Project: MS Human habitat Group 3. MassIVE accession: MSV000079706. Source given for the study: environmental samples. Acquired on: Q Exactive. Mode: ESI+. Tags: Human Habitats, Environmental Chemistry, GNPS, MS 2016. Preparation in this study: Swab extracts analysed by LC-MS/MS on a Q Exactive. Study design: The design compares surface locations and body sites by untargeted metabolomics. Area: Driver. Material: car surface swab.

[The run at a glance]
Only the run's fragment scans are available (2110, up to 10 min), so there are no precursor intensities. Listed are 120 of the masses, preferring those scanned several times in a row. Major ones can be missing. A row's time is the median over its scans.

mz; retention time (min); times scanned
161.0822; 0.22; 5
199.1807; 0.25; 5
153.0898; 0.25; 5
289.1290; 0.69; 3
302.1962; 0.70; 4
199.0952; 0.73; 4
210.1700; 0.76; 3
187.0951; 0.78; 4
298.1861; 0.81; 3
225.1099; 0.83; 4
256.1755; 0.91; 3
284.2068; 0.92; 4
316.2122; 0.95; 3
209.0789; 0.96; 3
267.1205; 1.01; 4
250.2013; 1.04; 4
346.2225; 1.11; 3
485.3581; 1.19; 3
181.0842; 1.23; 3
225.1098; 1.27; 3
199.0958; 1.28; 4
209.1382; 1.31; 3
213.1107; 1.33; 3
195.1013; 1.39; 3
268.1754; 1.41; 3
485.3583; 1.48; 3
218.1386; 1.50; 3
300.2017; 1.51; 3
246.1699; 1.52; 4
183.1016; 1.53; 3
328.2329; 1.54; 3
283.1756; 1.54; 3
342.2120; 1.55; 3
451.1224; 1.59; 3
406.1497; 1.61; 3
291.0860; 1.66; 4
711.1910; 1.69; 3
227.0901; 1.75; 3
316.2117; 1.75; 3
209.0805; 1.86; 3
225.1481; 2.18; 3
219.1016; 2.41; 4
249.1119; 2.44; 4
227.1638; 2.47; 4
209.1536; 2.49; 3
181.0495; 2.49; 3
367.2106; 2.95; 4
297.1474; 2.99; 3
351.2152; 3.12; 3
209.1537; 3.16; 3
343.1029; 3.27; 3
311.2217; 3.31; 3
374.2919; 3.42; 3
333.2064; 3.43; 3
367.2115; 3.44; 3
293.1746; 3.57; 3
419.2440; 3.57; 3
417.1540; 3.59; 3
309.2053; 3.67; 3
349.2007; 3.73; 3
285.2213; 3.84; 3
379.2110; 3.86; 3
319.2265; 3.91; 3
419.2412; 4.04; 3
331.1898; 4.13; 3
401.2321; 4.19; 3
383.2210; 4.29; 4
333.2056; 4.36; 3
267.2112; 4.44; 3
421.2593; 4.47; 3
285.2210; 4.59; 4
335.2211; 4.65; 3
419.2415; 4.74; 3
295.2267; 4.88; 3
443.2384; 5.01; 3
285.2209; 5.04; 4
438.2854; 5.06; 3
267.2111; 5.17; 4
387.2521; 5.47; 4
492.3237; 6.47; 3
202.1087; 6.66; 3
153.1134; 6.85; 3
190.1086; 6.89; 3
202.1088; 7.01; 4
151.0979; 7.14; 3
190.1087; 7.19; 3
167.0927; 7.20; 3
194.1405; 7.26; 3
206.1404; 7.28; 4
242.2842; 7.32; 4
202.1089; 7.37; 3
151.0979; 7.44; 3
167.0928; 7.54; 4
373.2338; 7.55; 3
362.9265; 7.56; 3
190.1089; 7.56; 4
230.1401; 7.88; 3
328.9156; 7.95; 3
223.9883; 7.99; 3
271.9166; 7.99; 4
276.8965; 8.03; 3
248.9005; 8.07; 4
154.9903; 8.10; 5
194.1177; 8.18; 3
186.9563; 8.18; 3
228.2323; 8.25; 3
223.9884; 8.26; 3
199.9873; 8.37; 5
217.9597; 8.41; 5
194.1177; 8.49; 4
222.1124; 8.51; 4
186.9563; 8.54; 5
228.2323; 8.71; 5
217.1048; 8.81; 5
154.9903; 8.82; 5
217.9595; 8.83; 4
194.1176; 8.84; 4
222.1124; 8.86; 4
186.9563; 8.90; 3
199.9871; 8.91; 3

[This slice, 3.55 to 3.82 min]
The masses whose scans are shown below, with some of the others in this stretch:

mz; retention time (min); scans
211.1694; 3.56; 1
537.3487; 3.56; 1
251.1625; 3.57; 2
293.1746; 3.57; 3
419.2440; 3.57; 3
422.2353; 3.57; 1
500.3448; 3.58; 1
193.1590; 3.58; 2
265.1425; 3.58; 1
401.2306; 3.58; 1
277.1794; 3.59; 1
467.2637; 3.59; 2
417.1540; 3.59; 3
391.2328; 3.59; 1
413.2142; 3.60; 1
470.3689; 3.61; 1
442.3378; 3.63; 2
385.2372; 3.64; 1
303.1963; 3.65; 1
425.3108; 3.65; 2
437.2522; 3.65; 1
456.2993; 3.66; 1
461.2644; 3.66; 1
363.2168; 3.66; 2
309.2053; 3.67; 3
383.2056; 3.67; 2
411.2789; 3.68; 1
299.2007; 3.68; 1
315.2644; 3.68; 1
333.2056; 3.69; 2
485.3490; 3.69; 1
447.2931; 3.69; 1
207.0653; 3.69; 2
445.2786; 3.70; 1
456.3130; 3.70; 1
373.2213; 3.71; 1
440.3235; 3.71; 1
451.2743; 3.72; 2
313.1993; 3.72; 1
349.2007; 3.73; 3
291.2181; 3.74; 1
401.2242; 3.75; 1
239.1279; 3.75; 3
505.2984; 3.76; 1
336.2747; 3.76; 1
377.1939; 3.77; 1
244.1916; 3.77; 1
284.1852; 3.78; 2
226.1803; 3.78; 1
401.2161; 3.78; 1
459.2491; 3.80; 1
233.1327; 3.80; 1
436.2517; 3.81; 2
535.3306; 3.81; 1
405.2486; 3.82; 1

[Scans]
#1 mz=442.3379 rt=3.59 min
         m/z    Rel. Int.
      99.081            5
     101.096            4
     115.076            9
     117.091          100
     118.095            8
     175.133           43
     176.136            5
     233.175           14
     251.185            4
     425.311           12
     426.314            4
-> Likely PPG (7), CC(O)COC(C)COC(C)COC(C)COC(C)COC(C)COC(C)CO (C21H44O8, [M+NH4]+). Class: Organooxygen compounds.
Peaks:
- m/z 99.081 C6H11O+
- m/z 115.076 C6H11O2+
- m/z 117.091 C6H13O2+
- m/z 175.133 C9H19O3+
- m/z 233.175 C12H25O4+
- m/z 251.185 C12H27O5+
- m/z 425.311 C21H45O8+
Structure candidates for C21H44O8 [M+NH4]+, most likely first:
- PPG (7), CC(O)COC(C)COC(C)COC(C)COC(C)COC(C)COC(C)CO, p=76%
- CC(O)COCC(C)OCC(C)OCC(C)OCC(C)OCC(C)OCC(C)O, p=4%
- something else, p=20%

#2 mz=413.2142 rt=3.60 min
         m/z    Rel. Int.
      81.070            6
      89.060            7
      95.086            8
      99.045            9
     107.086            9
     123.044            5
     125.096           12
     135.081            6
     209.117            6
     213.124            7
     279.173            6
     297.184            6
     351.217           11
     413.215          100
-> C19H34NaO8+; most likely C19H34O8 as [M+Na]+. No structure assigned. This ion alone may not settle the call.
Peaks:
- m/z 81.070 C6H9+
- m/z 89.060 C4H9O2+
- m/z 95.086 C7H11+
- m/z 99.045 C5H7O2+
- m/z 107.086 C8H11+
- m/z 123.044 C7H7O2+
- m/z 125.096 C8H13O+
- m/z 135.081 C9H11O+
- m/z 209.117 C12H17O3+
- m/z 413.215 C19H34NaO8+ (precursor)

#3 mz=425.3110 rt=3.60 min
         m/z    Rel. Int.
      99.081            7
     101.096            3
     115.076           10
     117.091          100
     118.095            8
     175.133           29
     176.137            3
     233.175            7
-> Appears at about the same time as scan 1, and together they fit one molecule, C21H44O8, as [M+NH4]+ there and [M+H]+ here. [M+H]+ of C21H44O8; best candidate, uncertain: PPG (7), CC(O)COC(C)COC(C)COC(C)COC(C)COC(C)COC(C)CO. Class: Organooxygen compounds.
Peaks:
- m/z 99.081 C6H11O+
- m/z 115.076 C6H11O2+
- m/z 117.091 C6H13O2+
- m/z 175.133 C9H19O3+
- m/z 233.175 C12H25O4+
Structure candidates for C21H44O8 [M+H]+, most likely first:
- PPG (7), CC(O)COC(C)COC(C)COC(C)COC(C)COC(C)COC(C)CO, p=68%
- CC(O)COCC(C)OCC(C)OCC(C)OCC(C)OCC(C)OCC(C)O, p=7%
- OCCCOCCCOCCCOCCCOCCCOCCCOCCCO, p=6%
- something else, p=19%

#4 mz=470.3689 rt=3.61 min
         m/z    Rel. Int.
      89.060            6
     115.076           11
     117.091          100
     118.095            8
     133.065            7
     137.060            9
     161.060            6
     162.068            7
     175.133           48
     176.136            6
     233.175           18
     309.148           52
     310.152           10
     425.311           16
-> C23H52NO8+; most likely C23H48O8 as [M+NH4]+. No structure assigned.
Peaks:
- m/z 89.060 C4H9O2+
- m/z 115.076 C6H11O2+
- m/z 117.091 C6H13O2+
- m/z 133.065 C9H9O+
- m/z 137.060 C8H9O2+
- m/z 161.060 C10H9O2+
- m/z 175.133 C9H19O3+
- m/z 233.175 C12H25O4+
- m/z 425.311 C21H45O8+
Structure candidates for C23H48O8 [M+NH4]+, most likely first:
- CCOCC(C)OCC(C)OCC(C)OCC(C)OCC(C)OCC(C)OCC(C)O, p=37%
- CCOC(C)COC(C)COC(C)COC(C)COC(C)COC(C)COC(C)CO, p=9%
- something else, p=54%

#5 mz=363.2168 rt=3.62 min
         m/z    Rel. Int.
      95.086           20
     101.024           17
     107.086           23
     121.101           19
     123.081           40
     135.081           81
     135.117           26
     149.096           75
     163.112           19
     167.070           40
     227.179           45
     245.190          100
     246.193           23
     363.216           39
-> C21H31O5+; most likely C21H30O5 as [M+H]+. No structure assigned.
Peaks:
- m/z 95.086 C7H11+
- m/z 101.024 C4H5O3+
- m/z 107.086 C8H11+
- m/z 121.101 C9H13+
- m/z 123.081 C8H11O+
- m/z 135.081 C9H11O+
- m/z 135.117 C10H15+
- m/z 149.096 C10H13O+
- m/z 163.112 C11H15O+
- m/z 167.070 C9H11O3+
- m/z 227.179 C17H23+
- m/z 245.190 C17H25O+
- m/z 363.216 C21H31O5+ (precursor)
Structure candidates for C21H30O5 [M+H]+, most likely first:
- CC1(COC(=O)CCC(=O)O)CCCC2(C)C3CCC(=O)C=C3CCC12, p=9%
- C=CC1CCC23CCC(=O)C2C(C(C)CC3)C(OC(=O)COC(C)=O)C1, p=6%
- something else, p=85%

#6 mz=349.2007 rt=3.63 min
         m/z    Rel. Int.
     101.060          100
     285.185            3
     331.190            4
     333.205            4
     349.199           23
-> C20H29O5+; most likely C20H28O5 as [M+H]+. No structure assigned. A better scan would help confirm this.
Peaks:
- m/z 101.060 C5H9O2+
- m/z 349.199 C20H29O5+ (precursor)
Structure candidates for C20H28O5 [M+H]+, most likely first:
- Gibberellin A53, C=C1CC23CC1(O)CCC2C1(C)CCCC(C)(C(=O)O)C1C3C(=O)O, p=6%
- Tricholomalide A, C=C1COC2C3C(=O)CC(C(C)C)C3(C)CC3OC(=O)CC3(C)C12O, p=3%
- C=C1CC(=O)C2C(C)(C(=O)O)CCCC2(C)C1CCC(C)=CC(=O)O, p=3%
- something else, p=88%

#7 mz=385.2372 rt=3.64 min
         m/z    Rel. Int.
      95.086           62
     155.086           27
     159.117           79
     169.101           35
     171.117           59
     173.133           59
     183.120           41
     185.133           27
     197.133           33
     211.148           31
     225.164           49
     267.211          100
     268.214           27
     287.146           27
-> The ion is C24H33O4+.
Peaks:
- m/z 95.086 C7H11+
- m/z 155.086 C12H11+
- m/z 159.117 C12H15+
- m/z 169.101 C13H13+
- m/z 171.117 C13H15+
- m/z 173.133 C13H17+
- m/z 185.133 C14H17+
- m/z 197.133 C15H17+
- m/z 211.148 C16H19+
- m/z 225.164 C17H21+
- m/z 267.211 C20H27+

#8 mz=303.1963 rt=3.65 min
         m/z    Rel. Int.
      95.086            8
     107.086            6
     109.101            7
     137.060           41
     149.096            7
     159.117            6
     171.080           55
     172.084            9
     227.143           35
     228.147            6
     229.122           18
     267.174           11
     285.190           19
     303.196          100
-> C19H27O3+; most likely C19H26O3 as [M+H]+. No structure assigned.
Peaks:
- m/z 95.086 C7H11+
- m/z 107.086 C8H11+
- m/z 109.101 C8H13+
- m/z 137.060 C8H9O2+
- m/z 149.096 C10H13O+
- m/z 159.117 C12H15+
- m/z 171.080 C12H11O+
- m/z 227.143 C16H19O+
- m/z 229.122 C15H17O2+
- m/z 267.174 C19H23O+
- m/z 303.196 C19H27O3+ (precursor)
Structure candidates for C19H26O3 [M+H]+, most likely first:
- 18-Nor-4,15-dihydroxyabieta-8,11,13-trien-7-one, CC(C)(O)c1ccc2c(c1)C(=O)CC1C(C)(O)CCCC21C, p=13%
- something else, p=87%

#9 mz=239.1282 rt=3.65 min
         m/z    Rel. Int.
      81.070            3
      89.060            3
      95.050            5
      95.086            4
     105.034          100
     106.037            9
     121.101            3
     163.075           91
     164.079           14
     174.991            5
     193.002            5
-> C13H19O4+; most likely C13H18O4 as [M+H]+. No structure assigned. Class: Benzene and substituted derivatives.
Peaks:
- m/z 95.050 C6H7O+
- m/z 95.086 C7H11+
- m/z 105.034 C7H5O+
- m/z 163.075 C10H11O2+

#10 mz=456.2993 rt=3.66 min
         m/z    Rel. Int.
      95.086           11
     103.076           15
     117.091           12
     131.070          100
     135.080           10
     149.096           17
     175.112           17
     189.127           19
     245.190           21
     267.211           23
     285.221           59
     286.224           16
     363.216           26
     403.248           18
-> Low-mass fragments fit 149.096 C10H13O+, 135.080 C9H11O+, 131.070 C6H11O3+, 117.091 C6H13O2+, 103.076 C5H11O2+, 95.086 C7H11+.

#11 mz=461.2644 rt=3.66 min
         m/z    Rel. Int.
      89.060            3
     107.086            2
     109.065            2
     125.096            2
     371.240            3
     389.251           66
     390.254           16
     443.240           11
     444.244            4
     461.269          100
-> Formula candidates: C21H43NaO7P+ 0.30.

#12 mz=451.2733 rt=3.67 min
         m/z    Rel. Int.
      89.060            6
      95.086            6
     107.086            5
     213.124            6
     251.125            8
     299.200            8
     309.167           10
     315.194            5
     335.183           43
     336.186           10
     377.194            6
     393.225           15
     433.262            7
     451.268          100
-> Neutral losses: H2O to 433.262. Low-mass fragments fit 107.086 C8H11+, 95.086 C7H11+, 89.060 C4H9O2+.

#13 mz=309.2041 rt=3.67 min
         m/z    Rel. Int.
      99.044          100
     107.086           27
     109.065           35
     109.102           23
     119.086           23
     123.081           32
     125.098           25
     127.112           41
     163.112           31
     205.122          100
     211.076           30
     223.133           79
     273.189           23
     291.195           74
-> Neutral losses: H2O to 291.195. Low-mass fragments fit 163.112 C11H15O+, 127.112 C8H15O+, 109.102 C8H13+, 109.065 C7H9O+, 107.086 C8H11+, 99.044 C5H7O2+.

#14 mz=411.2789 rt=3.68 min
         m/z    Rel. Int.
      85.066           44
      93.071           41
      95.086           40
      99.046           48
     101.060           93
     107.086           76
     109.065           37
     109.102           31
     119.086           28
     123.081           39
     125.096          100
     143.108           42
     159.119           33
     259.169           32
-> Low-mass fragments fit 125.096 C8H13O+, 123.081 C8H11O+, 119.086 C9H11+, 109.102 C8H13+, 109.065 C7H9O+, 107.086 C8H11+, 101.060 C5H9O2+, 95.086 C7H11+.

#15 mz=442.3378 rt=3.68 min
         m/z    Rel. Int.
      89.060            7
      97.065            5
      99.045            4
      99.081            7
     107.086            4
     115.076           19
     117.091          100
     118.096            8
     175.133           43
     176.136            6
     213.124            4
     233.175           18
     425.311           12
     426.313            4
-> Likely PPG (7), CC(O)COC(C)COC(C)COC(C)COC(C)COC(C)COC(C)CO (C21H44O8, [M+NH4]+). Class: Organooxygen compounds.
Peaks:
- m/z 89.060 C4H9O2+ (piece *COC(C)CO)
- m/z 97.065 C6H9O+
- m/z 99.045 C5H7O2+
- m/z 99.081 C6H11O+
- m/z 107.086 C8H11+
- m/z 115.076 C6H11O2+
- m/z 117.091 C6H13O2+
- m/z 175.133 C9H19O3+
- m/z 233.175 C12H25O4+
- m/z 425.311 C21H45O8+
Structure candidates for C21H44O8 [M+NH4]+, most likely first:
- PPG (7), CC(O)COC(C)COC(C)COC(C)COC(C)COC(C)COC(C)CO, p=73%
- CC(O)COCC(C)OCC(C)OCC(C)OCC(C)OCC(C)OCC(C)O, p=4%
- something else, p=23%

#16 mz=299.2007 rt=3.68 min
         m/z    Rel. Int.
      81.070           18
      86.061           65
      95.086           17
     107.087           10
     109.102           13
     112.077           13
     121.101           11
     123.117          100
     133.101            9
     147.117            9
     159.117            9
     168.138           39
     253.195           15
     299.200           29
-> The ion is C20H27O2+.
Peaks:
- m/z 81.070 C6H9+
- m/z 95.086 C7H11+
- m/z 109.102 C8H13+
- m/z 121.101 C9H13+
- m/z 123.117 C9H15+
- m/z 133.101 C10H13+
- m/z 147.117 C11H15+
- m/z 159.117 C12H15+
- m/z 253.195 C19H25+
- m/z 299.200 C20H27O2+ (precursor)

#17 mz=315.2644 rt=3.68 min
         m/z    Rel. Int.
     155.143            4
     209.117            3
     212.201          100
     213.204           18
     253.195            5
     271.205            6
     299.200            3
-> [M+H]+ of C17H34N2O3; best candidate, uncertain: 2-[3-(decanoylamino)propyl-dimethylazaniumyl]acetate, CCCCCCCCCC(=O)NCCC[N+](C)(C)CC(=O)[O-].
Peaks:
- m/z 155.143 C10H19O+
- m/z 212.201 C13H26NO+
Structure candidates for C17H34N2O3 [M+H]+, most likely first:
- 2-[3-(decanoylamino)propyl-dimethylazaniumyl]acetate, CCCCCCCCCC(=O)NCCC[N+](C)(C)CC(=O)[O-], p=51%
- something else, p=49%

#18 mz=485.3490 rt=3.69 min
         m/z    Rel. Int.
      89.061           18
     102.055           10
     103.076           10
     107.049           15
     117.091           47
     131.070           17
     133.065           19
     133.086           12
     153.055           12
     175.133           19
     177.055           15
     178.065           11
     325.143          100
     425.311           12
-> Low-mass fragments fit 153.055 C8H9O3+, 133.086 C6H13O3+, 131.070 C6H11O3+, 117.091 C6H13O2+, 107.049 C7H7O+, 103.076 C5H11O2+, 102.055 C4H8NO2+.

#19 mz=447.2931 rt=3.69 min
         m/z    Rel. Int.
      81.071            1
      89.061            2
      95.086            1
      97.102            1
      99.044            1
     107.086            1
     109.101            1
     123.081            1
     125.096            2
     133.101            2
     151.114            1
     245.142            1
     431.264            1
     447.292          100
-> Elutes with scan 1, and together they fit one molecule, C21H44O8, as [M+NH4]+ there and [M+Na]+ here. So this ion is probably C21H44NaO8+.

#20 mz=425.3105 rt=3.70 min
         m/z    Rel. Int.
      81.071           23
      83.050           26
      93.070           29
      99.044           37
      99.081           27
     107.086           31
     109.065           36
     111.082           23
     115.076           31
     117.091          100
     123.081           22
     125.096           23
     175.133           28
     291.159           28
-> Comes out with scan 1, and together they fit one molecule, C21H44O8, as [M+NH4]+ there and [M+H]+ here. [M+H]+ of C21H44O8; best candidate, uncertain: PPG (7), CC(O)COC(C)COC(C)COC(C)COC(C)COC(C)COC(C)CO. Class: Organooxygen compounds. A better scan would help confirm this.
Peaks:
- m/z 81.071 C6H9+
- m/z 83.050 C5H7O+
- m/z 93.070 C7H9+
- m/z 99.044 C5H7O2+
- m/z 99.081 C6H11O+
- m/z 107.086 C8H11+
- m/z 109.065 C7H9O+
- m/z 115.076 C6H11O2+
- m/z 117.091 C6H13O2+
- m/z 123.081 C8H11O+
- m/z 125.096 C8H13O+
- m/z 175.133 C9H19O3+
Structure candidates for C21H44O8 [M+H]+, most likely first:
- PPG (7), CC(O)COC(C)COC(C)COC(C)COC(C)COC(C)COC(C)CO, p=61%
- CC(O)COCC(C)OCC(C)OCC(C)OCC(C)OCC(C)OCC(C)O, p=6%
- OCCCOCCCOCCCOCCCOCCCOCCCOCCCO, p=5%
- something else, p=28%

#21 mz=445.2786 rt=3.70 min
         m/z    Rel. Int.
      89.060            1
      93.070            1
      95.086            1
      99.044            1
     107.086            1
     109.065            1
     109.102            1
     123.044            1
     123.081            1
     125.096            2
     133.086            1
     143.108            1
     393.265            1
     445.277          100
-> Ion formula probably C21H42NaO8+. This ion alone may not settle the call.
Peaks:
- m/z 89.060 C4H9O2+
- m/z 93.070 C7H9+
- m/z 95.086 C7H11+
- m/z 99.044 C5H7O2+
- m/z 107.086 C8H11+
- m/z 109.065 C7H9O+
- m/z 109.102 C8H13+
- m/z 123.044 C7H7O2+
- m/z 123.081 C8H11O+
- m/z 125.096 C8H13O+
- m/z 133.086 C6H13O3+
- m/z 445.277 C21H42NaO8+ (precursor)

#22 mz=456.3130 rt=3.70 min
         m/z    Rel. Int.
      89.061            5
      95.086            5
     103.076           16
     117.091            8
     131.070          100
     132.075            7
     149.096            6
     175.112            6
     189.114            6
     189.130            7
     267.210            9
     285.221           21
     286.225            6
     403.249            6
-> Low-mass fragments fit 149.096 C10H13O+, 131.070 C6H11O3+, 117.091 C6H13O2+, 103.076 C5H11O2+, 95.086 C7H11+.

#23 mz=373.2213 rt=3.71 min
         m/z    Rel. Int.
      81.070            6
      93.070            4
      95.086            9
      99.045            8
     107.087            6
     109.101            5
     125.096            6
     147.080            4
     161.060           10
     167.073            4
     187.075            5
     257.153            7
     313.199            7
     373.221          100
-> Ion formula probably C19H33O7+. This ion alone may not settle the call.
Peaks:
- m/z 81.070 C6H9+
- m/z 93.070 C7H9+
- m/z 95.086 C7H11+
- m/z 99.045 C5H7O2+
- m/z 109.101 C8H13+
- m/z 125.096 C8H13O+
- m/z 147.080 C10H11O+
- m/z 161.060 C10H9O2+
- m/z 187.075 C12H11O2+
- m/z 257.153 C17H21O2+
- m/z 373.221 C19H33O7+ (precursor)

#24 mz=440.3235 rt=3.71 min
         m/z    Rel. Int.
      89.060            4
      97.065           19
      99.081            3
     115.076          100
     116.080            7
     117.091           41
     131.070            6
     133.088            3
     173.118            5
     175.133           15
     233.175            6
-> Ion formula probably C21H46NO8+. A better scan would help confirm this.
Peaks:
- m/z 89.060 C4H9O2+
- m/z 97.065 C6H9O+
- m/z 115.076 C6H11O2+
- m/z 117.091 C6H13O2+
- m/z 131.070 C6H11O3+
- m/z 173.118 C9H17O3+
- m/z 175.133 C9H19O3+
- m/z 233.175 C12H25O4+

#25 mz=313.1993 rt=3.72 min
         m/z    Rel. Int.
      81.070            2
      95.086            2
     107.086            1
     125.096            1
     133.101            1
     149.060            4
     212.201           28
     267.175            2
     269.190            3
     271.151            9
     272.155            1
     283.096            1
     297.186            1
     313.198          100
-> Low-mass fragments fit 125.096 C8H13O+, 95.086 C7H11+, 81.070 C6H9+.

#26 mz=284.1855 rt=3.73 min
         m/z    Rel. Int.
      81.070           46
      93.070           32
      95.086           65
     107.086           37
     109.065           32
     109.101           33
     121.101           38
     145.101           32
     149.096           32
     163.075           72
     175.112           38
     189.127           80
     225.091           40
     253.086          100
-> C15H26NO4+; most likely C15H22O4 as [M+NH4]+. No structure assigned.
Peaks:
- m/z 81.070 C6H9+
- m/z 93.070 C7H9+
- m/z 95.086 C7H11+
- m/z 107.086 C8H11+
- m/z 109.065 C7H9O+
- m/z 109.101 C8H13+
- m/z 121.101 C9H13+
- m/z 145.101 C11H13+
- m/z 149.096 C10H13O+
- m/z 175.112 C12H15O+
- m/z 189.127 C13H17O+

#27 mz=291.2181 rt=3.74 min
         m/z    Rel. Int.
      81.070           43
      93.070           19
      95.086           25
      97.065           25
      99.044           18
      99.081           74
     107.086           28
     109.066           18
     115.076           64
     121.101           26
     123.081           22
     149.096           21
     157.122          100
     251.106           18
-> Low-mass fragments fit 157.122 C9H17O2+, 115.076 C6H11O2+, 99.081 C6H11O+, 81.070 C6H9+.

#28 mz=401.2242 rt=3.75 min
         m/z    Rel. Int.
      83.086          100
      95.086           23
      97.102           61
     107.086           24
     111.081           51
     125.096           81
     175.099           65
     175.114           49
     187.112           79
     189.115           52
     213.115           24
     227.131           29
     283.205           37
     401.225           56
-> Low-mass fragments fit 125.096 C8H13O+, 111.081 C7H11O+, 107.086 C8H11+, 97.102 C7H13+, 95.086 C7H11+, 83.086 C6H11+.

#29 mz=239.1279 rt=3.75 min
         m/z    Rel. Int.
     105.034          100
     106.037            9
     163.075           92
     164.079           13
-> C13H19O4+; most likely C13H18O4 as [M+H]+. No structure assigned. Class: Benzene and substituted derivatives.
Peaks:
- m/z 105.034 C7H5O+
- m/z 163.075 C10H11O2+

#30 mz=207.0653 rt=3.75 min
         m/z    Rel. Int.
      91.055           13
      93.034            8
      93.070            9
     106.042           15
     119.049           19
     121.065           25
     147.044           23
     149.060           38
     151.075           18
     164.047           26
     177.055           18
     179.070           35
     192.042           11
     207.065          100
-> The ion is C11H11O4+.
Peaks:
- m/z 91.055 C7H7+
- m/z 93.034 C6H5O+
- m/z 93.070 C7H9+
- m/z 106.042 C7H6O+•
- m/z 119.049 C8H7O+
- m/z 121.065 C8H9O+
- m/z 147.044 C9H7O2+
- m/z 149.060 C9H9O2+
- m/z 151.075 C9H11O2+
- m/z 164.047 C9H8O3+•
- m/z 177.055 C10H9O3+
- m/z 179.070 C10H11O3+
- m/z 192.042 C10H8O4+•
- m/z 207.065 C11H11O4+ (precursor)

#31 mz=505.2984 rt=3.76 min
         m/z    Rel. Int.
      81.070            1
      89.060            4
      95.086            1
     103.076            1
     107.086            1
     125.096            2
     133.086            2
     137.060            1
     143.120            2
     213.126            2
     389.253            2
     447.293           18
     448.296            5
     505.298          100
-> C23H46NaO10+; most likely C23H46O10 as [M+Na]+. No structure assigned. This ion alone may not settle the call.
Peaks:
- m/z 81.070 C6H9+
- m/z 89.060 C4H9O2+
- m/z 95.086 C7H11+
- m/z 103.076 C5H11O2+
- m/z 107.086 C8H11+
- m/z 125.096 C8H13O+
- m/z 133.086 C6H13O3+
- m/z 137.060 C8H9O2+
- m/z 447.293 C21H44NaO8+
- m/z 505.298 C23H46NaO10+ (precursor)

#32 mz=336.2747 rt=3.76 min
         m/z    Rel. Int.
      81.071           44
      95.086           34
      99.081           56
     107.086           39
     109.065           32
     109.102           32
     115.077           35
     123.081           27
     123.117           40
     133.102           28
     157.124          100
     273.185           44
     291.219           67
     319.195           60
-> Low-mass fragments fit 133.102 C10H13+, 123.117 C9H15+, 123.081 C8H11O+, 109.102 C8H13+, 109.065 C7H9O+, 107.086 C8H11+, 99.081 C6H11O+, 95.086 C7H11+, 81.071 C6H9+.

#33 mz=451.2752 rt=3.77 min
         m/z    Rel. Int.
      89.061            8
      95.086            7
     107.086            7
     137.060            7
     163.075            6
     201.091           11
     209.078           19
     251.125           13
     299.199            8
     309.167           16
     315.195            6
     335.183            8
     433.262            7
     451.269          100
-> Low-mass fragments fit 107.086 C8H11+, 95.086 C7H11+.

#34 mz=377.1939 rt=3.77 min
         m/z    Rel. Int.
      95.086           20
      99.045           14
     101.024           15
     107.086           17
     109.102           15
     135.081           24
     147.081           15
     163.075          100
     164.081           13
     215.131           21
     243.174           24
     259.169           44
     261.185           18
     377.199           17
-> Ion formula probably C19H30NaO6+. This ion alone may not settle the call.
Peaks:
- m/z 95.086 C7H11+
- m/z 99.045 C5H7O2+
- m/z 101.024 C4H5O3+
- m/z 107.086 C8H11+
- m/z 109.102 C8H13+
- m/z 135.081 C9H11O+
- m/z 147.081 C10H11O+
- m/z 163.075 C10H11O2+
- m/z 243.174 C17H23O+
- m/z 259.169 C17H23O2+
- m/z 261.185 C17H25O2+

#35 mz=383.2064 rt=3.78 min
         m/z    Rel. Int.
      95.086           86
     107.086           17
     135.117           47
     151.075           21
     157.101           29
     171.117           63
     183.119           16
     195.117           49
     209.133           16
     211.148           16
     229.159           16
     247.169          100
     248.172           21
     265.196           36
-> C20H31O7+; most likely C20H30O7 as [M+H]+. No structure assigned.
Peaks:
- m/z 95.086 C7H11+
- m/z 107.086 C8H11+
- m/z 135.117 C10H15+
- m/z 151.075 C9H11O2+
- m/z 157.101 C12H13+
- m/z 171.117 C13H15+
- m/z 195.117 C15H15+
- m/z 209.133 C16H17+
- m/z 229.159 C16H21O+
- m/z 247.169 C16H23O2+
Structure candidates for C20H30O7 [M+H]+, most likely first:
- CC1CCCCCCCCCC(OC(=O)CCC(=O)O)C(=O)C=CC(=O)O1, p=15%
- something else, p=85%

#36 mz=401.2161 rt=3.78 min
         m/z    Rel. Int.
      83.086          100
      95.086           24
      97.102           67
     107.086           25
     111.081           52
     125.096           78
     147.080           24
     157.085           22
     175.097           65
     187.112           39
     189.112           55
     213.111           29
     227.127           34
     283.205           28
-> Low-mass fragments fit 125.096 C8H13O+, 111.081 C7H11O+, 107.086 C8H11+, 97.102 C7H13+, 95.086 C7H11+, 83.086 C6H11+.

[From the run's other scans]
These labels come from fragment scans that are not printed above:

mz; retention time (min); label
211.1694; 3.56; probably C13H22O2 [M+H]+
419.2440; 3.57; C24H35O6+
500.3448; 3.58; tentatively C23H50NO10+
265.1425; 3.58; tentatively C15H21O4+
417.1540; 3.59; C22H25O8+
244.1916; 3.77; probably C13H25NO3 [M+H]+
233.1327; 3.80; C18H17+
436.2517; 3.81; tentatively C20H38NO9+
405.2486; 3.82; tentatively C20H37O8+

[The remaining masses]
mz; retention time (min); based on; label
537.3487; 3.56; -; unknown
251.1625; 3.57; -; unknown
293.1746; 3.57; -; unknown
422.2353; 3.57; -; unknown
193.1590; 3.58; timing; probably [M+H-H2O]+ of the molecule that gives 211.1694 (C13H22O2)
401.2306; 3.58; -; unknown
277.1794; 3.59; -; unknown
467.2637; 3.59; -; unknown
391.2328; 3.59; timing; probably [M+H]+ of the molecule that gives 413.2142 (C19H34O8)
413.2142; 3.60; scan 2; probably C19H34O8 [M+Na]+
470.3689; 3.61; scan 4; probably C23H48O8 [M+NH4]+
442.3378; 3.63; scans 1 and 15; likely PPG (7), C21H44O8 [M+NH4]+, usually a lab contaminant
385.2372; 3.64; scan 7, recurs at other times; C24H33O4+ (perhaps background, or a peak's tail)
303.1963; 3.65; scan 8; probably C19H26O3 [M+H]+
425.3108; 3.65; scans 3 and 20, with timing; probably [M+H]+ of the molecule that gives 442.3378 (likely PPG (7)), usually a lab contaminant
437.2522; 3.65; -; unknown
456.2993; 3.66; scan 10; unknown
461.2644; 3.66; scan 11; unknown
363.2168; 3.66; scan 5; probably C21H30O5 [M+H]+
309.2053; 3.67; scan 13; unknown
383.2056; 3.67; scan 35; probably C20H30O7 [M+H]+
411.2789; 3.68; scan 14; unknown
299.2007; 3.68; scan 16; C20H27O2+
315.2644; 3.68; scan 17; tentatively 2-[3-(decanoylamino)propyl-dimethylazaniumyl]acetate, C17H34N2O3 [M+H]+, usually a lab contaminant
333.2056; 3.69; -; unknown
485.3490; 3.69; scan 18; unknown
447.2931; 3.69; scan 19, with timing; probably [M+Na]+ of the molecule that gives 442.3378 (likely PPG (7)), usually a lab contaminant
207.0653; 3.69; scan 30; C11H11O4+
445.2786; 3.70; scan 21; tentatively C21H42NaO8+
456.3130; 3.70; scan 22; unknown
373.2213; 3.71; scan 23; tentatively C19H33O7+
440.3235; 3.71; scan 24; tentatively C21H46NO8+
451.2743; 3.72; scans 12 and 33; unknown
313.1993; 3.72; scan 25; unknown
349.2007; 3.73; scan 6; probably C20H28O5 [M+H]+
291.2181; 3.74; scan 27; unknown
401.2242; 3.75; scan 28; unknown
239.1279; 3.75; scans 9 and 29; probably C13H18O4 [M+H]+
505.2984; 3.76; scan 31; probably C23H46O10 [M+Na]+
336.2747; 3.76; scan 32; unknown
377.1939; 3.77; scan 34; tentatively C19H30NaO6+
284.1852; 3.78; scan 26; probably C15H22O4 [M+NH4]+
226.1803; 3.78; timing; probably [M+H-H2O]+ of the molecule that gives 244.1916 (C13H25NO3)
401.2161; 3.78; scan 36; unknown
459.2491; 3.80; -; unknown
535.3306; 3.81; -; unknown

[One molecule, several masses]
- At 3.56 min, 2 masses probably come from one molecule, C13H22O2: 211.1694 [M+H]+ and 193.1590 [M+H-H2O]+.
- At 3.60 min, 2 masses probably come from one molecule, C19H34O8: 413.2142 [M+Na]+ and 391.2328 [M+H]+.
- At 3.63 min, 3 masses probably come from one molecule, likely PPG (7) (C21H44O8), usually a lab contaminant: 442.3378 [M+NH4]+, 425.3108 [M+H]+ and 447.2931 [M+Na]+.
- At 3.77 min, 2 masses probably come from one molecule, C13H25NO3: 244.1916 [M+H]+ and 226.1803 [M+H-H2O]+.